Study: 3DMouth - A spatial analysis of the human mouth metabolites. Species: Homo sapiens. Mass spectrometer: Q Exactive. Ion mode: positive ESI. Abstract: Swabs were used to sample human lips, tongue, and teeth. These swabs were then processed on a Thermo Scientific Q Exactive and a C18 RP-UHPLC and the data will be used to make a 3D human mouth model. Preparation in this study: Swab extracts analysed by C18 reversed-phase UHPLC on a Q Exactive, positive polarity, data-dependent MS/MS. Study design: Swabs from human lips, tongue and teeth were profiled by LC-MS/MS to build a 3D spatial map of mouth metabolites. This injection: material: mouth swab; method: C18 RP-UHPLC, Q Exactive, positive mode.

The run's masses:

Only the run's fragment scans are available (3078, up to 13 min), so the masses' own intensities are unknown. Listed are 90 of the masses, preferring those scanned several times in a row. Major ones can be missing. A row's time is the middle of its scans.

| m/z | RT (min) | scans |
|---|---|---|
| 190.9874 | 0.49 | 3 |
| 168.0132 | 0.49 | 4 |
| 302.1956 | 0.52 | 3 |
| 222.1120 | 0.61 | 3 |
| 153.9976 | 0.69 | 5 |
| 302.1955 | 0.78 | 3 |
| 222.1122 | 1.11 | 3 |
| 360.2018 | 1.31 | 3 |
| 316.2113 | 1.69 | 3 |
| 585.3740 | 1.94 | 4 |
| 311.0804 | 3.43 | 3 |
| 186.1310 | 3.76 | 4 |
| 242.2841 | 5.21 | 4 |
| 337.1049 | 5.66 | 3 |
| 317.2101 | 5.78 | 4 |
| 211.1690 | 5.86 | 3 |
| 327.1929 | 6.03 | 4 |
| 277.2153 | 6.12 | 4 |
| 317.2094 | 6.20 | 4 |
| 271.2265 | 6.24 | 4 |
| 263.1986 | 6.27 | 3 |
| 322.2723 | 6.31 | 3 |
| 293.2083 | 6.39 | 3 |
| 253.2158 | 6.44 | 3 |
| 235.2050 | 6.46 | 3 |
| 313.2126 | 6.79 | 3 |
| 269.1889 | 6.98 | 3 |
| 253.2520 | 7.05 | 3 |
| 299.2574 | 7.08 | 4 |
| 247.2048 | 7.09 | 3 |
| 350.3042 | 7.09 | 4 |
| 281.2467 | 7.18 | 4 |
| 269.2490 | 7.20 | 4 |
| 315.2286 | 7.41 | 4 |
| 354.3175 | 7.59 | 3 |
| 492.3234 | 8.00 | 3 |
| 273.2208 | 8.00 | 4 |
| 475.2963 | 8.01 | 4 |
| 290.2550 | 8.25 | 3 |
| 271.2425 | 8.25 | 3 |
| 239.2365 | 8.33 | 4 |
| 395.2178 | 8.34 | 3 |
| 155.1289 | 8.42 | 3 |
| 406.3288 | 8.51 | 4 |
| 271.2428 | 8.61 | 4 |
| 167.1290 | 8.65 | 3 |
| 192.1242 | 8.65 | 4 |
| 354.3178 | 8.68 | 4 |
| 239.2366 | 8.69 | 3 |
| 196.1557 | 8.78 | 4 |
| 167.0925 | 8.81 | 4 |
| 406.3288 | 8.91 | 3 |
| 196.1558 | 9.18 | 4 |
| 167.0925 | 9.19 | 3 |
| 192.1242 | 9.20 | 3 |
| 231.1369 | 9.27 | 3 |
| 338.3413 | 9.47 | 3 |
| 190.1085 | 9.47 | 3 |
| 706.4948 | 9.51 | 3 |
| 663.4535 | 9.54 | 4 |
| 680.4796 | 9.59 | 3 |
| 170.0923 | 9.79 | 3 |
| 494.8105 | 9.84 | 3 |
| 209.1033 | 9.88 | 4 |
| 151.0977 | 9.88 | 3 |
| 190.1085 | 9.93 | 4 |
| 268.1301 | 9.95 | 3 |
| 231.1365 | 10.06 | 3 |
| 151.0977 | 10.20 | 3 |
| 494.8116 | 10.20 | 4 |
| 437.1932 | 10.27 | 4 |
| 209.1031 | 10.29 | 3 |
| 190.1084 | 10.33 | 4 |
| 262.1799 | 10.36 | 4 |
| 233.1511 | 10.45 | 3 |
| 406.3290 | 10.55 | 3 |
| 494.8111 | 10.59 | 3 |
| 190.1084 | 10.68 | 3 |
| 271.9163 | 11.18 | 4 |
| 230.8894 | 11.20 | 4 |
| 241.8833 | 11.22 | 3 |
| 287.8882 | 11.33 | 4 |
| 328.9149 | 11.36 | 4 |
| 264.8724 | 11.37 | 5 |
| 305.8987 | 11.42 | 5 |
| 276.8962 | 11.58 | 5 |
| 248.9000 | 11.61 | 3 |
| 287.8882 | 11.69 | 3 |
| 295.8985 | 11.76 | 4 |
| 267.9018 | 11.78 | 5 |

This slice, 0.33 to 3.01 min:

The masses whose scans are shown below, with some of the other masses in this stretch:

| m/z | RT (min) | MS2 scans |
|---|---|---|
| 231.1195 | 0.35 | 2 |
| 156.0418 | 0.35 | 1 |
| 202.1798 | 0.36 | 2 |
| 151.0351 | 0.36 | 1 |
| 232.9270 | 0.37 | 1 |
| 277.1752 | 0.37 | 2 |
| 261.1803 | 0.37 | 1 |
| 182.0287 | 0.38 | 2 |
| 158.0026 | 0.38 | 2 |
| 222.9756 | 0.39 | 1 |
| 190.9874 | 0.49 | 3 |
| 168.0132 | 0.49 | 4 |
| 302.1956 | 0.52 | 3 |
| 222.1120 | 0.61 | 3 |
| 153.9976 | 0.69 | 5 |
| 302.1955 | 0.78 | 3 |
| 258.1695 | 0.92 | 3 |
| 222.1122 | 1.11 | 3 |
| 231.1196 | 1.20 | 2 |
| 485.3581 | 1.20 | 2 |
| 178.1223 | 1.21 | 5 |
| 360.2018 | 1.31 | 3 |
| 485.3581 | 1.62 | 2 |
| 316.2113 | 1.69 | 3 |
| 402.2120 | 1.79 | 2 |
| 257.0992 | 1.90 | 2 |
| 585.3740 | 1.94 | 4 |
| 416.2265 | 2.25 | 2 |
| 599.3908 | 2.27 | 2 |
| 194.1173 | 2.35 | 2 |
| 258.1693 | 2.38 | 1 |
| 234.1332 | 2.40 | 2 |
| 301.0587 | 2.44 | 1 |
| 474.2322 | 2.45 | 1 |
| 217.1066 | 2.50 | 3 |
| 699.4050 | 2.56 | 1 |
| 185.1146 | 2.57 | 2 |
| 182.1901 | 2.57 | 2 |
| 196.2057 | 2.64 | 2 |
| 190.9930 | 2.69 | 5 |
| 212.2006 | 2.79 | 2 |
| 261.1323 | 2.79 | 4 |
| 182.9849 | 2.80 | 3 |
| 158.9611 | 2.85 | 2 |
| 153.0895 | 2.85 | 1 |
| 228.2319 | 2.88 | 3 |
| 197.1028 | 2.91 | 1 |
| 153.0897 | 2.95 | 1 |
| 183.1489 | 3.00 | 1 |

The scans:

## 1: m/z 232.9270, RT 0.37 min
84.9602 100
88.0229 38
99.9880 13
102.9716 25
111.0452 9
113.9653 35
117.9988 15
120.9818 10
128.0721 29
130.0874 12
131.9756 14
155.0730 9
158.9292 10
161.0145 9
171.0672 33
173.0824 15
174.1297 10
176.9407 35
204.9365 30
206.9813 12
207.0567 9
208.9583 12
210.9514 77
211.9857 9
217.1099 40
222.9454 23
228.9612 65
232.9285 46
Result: Likely inorganic or metal-containing ion. (p = 0.80)

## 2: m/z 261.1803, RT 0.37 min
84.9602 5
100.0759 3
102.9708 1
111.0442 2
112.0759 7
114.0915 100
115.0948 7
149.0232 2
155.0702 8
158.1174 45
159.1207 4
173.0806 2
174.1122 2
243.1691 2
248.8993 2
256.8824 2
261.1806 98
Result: Ion C12H25N2O4+, likely [M+H]+ of C12H24N2O4; structure open. (p = 0.97).
Peak assignments:
  m/z 112.0759 C6H10NO+
  m/z 114.0915 C6H12NO+
  m/z 158.1174 C8H16NO2+
  m/z 261.1806 precursor
Ranked candidates for C12H24N2O4 [M+H]+:
  0.12 [O-][N+]1(CCOCCN2CCOCC2)CCOCC1 (in silico)
  0.88 something else

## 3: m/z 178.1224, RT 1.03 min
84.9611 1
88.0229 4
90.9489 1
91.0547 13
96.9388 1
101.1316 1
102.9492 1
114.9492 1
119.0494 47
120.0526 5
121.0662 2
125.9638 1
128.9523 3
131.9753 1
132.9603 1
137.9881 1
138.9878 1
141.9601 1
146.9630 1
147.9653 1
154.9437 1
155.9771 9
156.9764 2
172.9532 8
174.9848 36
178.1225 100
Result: Ion formula C11H16NO+; adduct and structure open. (p = 1.00).
Peak assignments:
  m/z 91.0547 C7H7+ loss of C4H9NO
  m/z 119.0494 C8H7O+ loss of C3H9N
  m/z 178.1225 precursor

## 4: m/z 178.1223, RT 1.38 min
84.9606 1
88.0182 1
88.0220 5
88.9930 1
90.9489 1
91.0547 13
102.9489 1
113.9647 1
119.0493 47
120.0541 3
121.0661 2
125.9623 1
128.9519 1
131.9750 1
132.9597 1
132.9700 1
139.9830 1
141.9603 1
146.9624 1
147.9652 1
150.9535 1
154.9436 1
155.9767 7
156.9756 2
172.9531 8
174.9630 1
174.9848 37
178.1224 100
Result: Ion formula C11H16NO+; adduct and structure open. (p = 1.00).
Peak assignments:
  m/z 91.0547 C7H7+ loss of C4H9NO
  m/z 119.0493 C8H7O+ loss of C3H9N
  m/z 178.1224 precursor

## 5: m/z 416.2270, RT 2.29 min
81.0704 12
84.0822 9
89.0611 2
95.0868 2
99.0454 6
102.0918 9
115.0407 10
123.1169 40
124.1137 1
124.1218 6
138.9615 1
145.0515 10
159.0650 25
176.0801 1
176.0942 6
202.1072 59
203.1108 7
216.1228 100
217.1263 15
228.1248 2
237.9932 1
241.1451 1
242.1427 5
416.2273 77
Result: Ion C20H34NO8+, likely [M+H]+ of C20H33NO8; structure open. (p = 0.96).
Peak assignments:
  m/z 81.0704 C6H9+
  m/z 99.0454 C5H7O2+
  m/z 102.0918 C5H12NO+
  m/z 123.1169 C9H15+
  m/z 159.0650 C7H11O4+
  m/z 202.1072 C9H16NO4+
  m/z 216.1228 C10H18NO4+
  m/z 416.2273 precursor

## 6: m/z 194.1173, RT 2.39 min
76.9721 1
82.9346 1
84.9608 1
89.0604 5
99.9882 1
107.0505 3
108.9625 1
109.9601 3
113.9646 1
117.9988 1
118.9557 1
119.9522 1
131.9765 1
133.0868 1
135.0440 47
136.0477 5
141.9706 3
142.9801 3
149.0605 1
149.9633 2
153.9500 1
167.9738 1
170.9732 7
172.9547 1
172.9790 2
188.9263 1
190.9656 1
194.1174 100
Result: Ion formula C11H16NO2+; adduct and structure open. (p = 0.99).
Peak assignments:
  m/z 107.0505 C7H7O+ loss of C4H9NO
  m/z 135.0440 C8H7O2+ loss of C3H9N
  m/z 194.1174 precursor

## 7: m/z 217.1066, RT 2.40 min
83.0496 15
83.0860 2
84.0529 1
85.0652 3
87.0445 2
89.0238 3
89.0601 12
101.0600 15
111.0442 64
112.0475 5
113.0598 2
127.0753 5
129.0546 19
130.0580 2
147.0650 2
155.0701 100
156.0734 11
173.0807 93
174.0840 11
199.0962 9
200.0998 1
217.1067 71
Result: Ion formula C10H17O5+; adduct and structure open. (p = 0.99).
Peak assignments:
  m/z 83.0496 C5H7O+
  m/z 89.0601 C4H9O2+
  m/z 101.0600 C5H9O2+
  m/z 111.0442 C6H7O2+
  m/z 127.0753 C7H11O2+ loss of C3H6O3
  m/z 129.0546 C6H9O3+ loss of C4H8O2
  m/z 155.0701 C8H11O3+ loss of C2H6O2
  m/z 173.0807 C8H13O4+ loss of C2H4O
  m/z 217.1067 precursor

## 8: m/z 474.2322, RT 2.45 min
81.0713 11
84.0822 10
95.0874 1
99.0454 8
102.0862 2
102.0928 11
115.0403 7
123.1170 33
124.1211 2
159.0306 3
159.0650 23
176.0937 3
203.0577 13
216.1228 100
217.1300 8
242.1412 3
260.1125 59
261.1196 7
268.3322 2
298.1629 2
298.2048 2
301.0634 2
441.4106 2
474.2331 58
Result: Ion formula C22H36NO10+; adduct and structure open. Another ion of the same compound would help confirm this. (p = 0.91).
Peak assignments:
  m/z 99.0454 C5H7O2+
  m/z 115.0403 C5H7O3+
  m/z 123.1170 C9H15+
  m/z 159.0650 C7H11O4+
  m/z 203.0577 C11H9NO3+•
  m/z 216.1228 C10H18NO4+
  m/z 474.2331 precursor

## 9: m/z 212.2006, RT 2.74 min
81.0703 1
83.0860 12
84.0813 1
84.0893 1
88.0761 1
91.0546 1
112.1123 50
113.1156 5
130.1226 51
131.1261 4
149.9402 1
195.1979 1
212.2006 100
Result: Ion C13H26NO+, likely [M+H]+ of C13H25NO; structure open. (p = 0.98).
Peak assignments:
  m/z 83.0860 C6H11+
  m/z 112.1123 C7H14N+
  m/z 130.1226 C7H16NO+ loss of C6H10
  m/z 212.2006 precursor
Ranked candidates for C13H25NO [M+H]+:
  0.09 N-cyclohexyl-N-methylcyclohexanamine oxide, C[N+]([O-])(C1CCCCC1)C1CCCCC1 (in silico)
  0.07 2-[cyclohexyl(methyl)amino]cyclohexan-1-ol, CN(C1CCCCC1)C1CCCCC1O
  0.84 something else

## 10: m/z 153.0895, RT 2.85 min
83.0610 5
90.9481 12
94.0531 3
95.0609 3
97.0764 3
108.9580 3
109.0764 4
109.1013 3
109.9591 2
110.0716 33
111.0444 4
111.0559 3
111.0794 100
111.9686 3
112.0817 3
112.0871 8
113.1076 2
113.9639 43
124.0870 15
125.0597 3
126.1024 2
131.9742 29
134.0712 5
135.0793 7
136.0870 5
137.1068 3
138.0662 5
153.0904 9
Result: Mass differences fit C2H2O to 111.0794. Small ions: 138.0662 C6H8N3O+, 124.0870 C6H10N3+, 112.0871 C5H10N3+, 110.0716 C5H8N3+. Commonly read as 110.0716 (histidine immonium), though other structures fit. No formula scored well. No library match.

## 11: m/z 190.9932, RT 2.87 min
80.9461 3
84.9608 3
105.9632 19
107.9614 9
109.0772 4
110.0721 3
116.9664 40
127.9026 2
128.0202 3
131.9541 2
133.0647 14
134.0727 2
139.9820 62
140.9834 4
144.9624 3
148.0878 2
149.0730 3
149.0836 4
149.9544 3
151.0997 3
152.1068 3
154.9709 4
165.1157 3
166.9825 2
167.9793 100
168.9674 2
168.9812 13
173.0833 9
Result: Likely inorganic or metal-containing ion. (p = 0.80)

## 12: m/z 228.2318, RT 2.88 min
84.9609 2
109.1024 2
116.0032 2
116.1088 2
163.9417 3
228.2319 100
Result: Tentative composition C14H30NO+.

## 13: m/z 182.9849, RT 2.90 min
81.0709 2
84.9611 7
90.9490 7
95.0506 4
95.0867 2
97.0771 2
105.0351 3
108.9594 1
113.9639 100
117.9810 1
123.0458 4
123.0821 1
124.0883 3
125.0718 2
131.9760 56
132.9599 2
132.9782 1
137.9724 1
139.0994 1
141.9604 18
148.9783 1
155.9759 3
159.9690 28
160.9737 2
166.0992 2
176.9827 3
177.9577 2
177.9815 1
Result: Likely inorganic or metal-containing ion. (p = 0.80)

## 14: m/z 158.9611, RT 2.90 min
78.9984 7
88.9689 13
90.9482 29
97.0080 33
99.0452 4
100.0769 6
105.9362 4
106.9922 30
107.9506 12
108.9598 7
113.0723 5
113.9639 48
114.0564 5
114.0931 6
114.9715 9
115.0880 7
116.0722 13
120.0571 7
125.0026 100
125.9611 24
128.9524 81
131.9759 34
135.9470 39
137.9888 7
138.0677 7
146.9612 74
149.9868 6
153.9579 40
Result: Likely inorganic or metal-containing ion. (p = 0.80)

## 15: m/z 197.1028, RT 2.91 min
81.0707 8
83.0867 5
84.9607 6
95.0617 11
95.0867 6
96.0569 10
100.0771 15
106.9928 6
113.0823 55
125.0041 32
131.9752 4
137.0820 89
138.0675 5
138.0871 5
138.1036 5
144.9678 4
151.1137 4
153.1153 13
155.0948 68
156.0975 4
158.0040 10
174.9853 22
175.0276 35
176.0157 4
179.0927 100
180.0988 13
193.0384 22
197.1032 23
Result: Ion C8H13N4O2+, likely [M+H]+ of C8H12N4O2; structure open. (p = 0.83).
Peak assignments:
  m/z 81.0707 C6H9+
  m/z 83.0867 C6H11+
  m/z 95.0617 C5H7N2+
  m/z 96.0569 C4H6N3+
  m/z 100.0771 C5H10NO+ loss of C3H3N3O
  m/z 113.0823 C4H9N4+ loss of C4H4O2
  m/z 137.0820 C6H9N4+ loss of C2H4O2
  m/z 138.0675 C6H8N3O+ loss of C2H5NO
  m/z 138.1036 C7H12N3+ loss of CHNO2
  m/z 179.0927 C8H11N4O+ loss of H2O
  m/z 197.1032 precursor

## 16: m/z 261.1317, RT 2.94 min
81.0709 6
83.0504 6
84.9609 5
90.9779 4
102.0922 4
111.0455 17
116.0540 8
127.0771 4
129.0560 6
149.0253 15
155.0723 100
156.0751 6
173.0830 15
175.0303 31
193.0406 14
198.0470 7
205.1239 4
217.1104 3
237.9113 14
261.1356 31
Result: Likely magnesium adduct ion: MgC12H19N3O2+. (p = 0.65)

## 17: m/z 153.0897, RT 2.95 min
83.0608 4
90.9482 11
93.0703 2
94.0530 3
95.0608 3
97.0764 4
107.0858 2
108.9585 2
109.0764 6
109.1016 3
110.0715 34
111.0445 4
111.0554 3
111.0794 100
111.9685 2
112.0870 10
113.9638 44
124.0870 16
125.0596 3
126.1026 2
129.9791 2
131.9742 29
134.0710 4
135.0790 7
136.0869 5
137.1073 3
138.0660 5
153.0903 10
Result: Mass differences fit C2H2O to 111.0794. Small ions: 124.0870 C6H10N3+, 112.0870 C5H10N3+, 110.0715 C5H8N3+, 109.0764 C6H9N2+. Commonly read as 110.0715 (histidine immonium), though other structures fit. No formula scored well. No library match.

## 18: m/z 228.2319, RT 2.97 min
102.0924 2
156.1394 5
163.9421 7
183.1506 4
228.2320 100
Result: Tentative composition C14H30NO+. A better scan would help confirm this.

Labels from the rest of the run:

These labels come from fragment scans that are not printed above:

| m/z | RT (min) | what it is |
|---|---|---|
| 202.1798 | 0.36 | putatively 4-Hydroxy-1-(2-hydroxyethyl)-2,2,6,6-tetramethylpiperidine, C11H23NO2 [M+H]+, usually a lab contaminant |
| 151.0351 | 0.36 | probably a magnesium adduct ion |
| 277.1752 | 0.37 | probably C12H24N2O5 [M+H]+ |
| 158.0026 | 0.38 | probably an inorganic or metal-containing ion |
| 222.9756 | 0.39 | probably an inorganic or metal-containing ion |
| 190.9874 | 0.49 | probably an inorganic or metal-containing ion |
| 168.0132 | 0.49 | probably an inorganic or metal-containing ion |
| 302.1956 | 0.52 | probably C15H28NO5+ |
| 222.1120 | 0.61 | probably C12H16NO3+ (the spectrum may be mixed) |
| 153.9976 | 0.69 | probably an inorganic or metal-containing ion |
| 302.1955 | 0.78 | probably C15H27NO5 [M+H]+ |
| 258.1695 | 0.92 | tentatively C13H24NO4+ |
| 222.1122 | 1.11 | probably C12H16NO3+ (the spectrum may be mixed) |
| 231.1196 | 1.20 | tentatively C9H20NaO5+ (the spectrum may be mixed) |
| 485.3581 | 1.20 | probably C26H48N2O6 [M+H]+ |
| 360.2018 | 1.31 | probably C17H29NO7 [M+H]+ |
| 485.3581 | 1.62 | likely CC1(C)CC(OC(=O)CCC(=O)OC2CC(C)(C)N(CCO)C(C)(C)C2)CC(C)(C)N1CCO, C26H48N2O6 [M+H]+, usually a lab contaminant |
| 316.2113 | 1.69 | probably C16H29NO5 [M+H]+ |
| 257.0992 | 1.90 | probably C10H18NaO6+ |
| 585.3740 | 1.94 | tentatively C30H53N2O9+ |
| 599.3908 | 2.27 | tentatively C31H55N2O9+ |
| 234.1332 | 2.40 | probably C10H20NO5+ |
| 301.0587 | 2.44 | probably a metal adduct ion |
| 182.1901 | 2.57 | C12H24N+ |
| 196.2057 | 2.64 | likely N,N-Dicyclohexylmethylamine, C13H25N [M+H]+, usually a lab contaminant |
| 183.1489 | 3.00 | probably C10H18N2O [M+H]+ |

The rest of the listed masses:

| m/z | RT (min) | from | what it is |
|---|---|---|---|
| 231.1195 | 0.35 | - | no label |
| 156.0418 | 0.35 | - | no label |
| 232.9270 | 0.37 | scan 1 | probably an inorganic or metal-containing ion |
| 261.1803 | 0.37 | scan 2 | probably C12H24N2O4 [M+H]+ |
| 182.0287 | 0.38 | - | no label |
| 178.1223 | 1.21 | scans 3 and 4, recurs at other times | C11H16NO+ (perhaps background, or a peak's tail) |
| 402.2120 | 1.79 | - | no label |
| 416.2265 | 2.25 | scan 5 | probably C20H33NO8 [M+H]+ |
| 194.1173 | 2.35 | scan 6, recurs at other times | C11H16NO2+ (perhaps background, or a peak's tail) |
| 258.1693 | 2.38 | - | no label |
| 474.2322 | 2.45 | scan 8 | probably C22H36NO10+ |
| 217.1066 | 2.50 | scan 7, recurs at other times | C10H17O5+ (perhaps background, or a peak's tail) |
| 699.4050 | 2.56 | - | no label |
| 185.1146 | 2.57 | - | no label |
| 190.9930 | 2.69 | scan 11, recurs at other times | probably an inorganic or metal-containing ion (perhaps background, or a peak's tail) |
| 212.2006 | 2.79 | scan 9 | probably C13H25NO [M+H]+ |
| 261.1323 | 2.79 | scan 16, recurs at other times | probably a magnesium adduct ion (perhaps background, or a peak's tail) |
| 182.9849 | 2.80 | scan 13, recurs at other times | probably an inorganic or metal-containing ion (perhaps background, or a peak's tail) |
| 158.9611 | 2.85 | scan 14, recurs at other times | probably an inorganic or metal-containing ion (perhaps background, or a peak's tail) |
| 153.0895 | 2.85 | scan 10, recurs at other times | no label (perhaps background, or a peak's tail) |
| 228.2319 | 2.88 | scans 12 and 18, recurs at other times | tentatively C14H30NO+ (perhaps background, or a peak's tail) |
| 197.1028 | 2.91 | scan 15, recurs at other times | probably C8H12N4O2 [M+H]+ (perhaps background, or a peak's tail) |
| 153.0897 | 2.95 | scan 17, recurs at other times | no label (perhaps background, or a peak's tail) |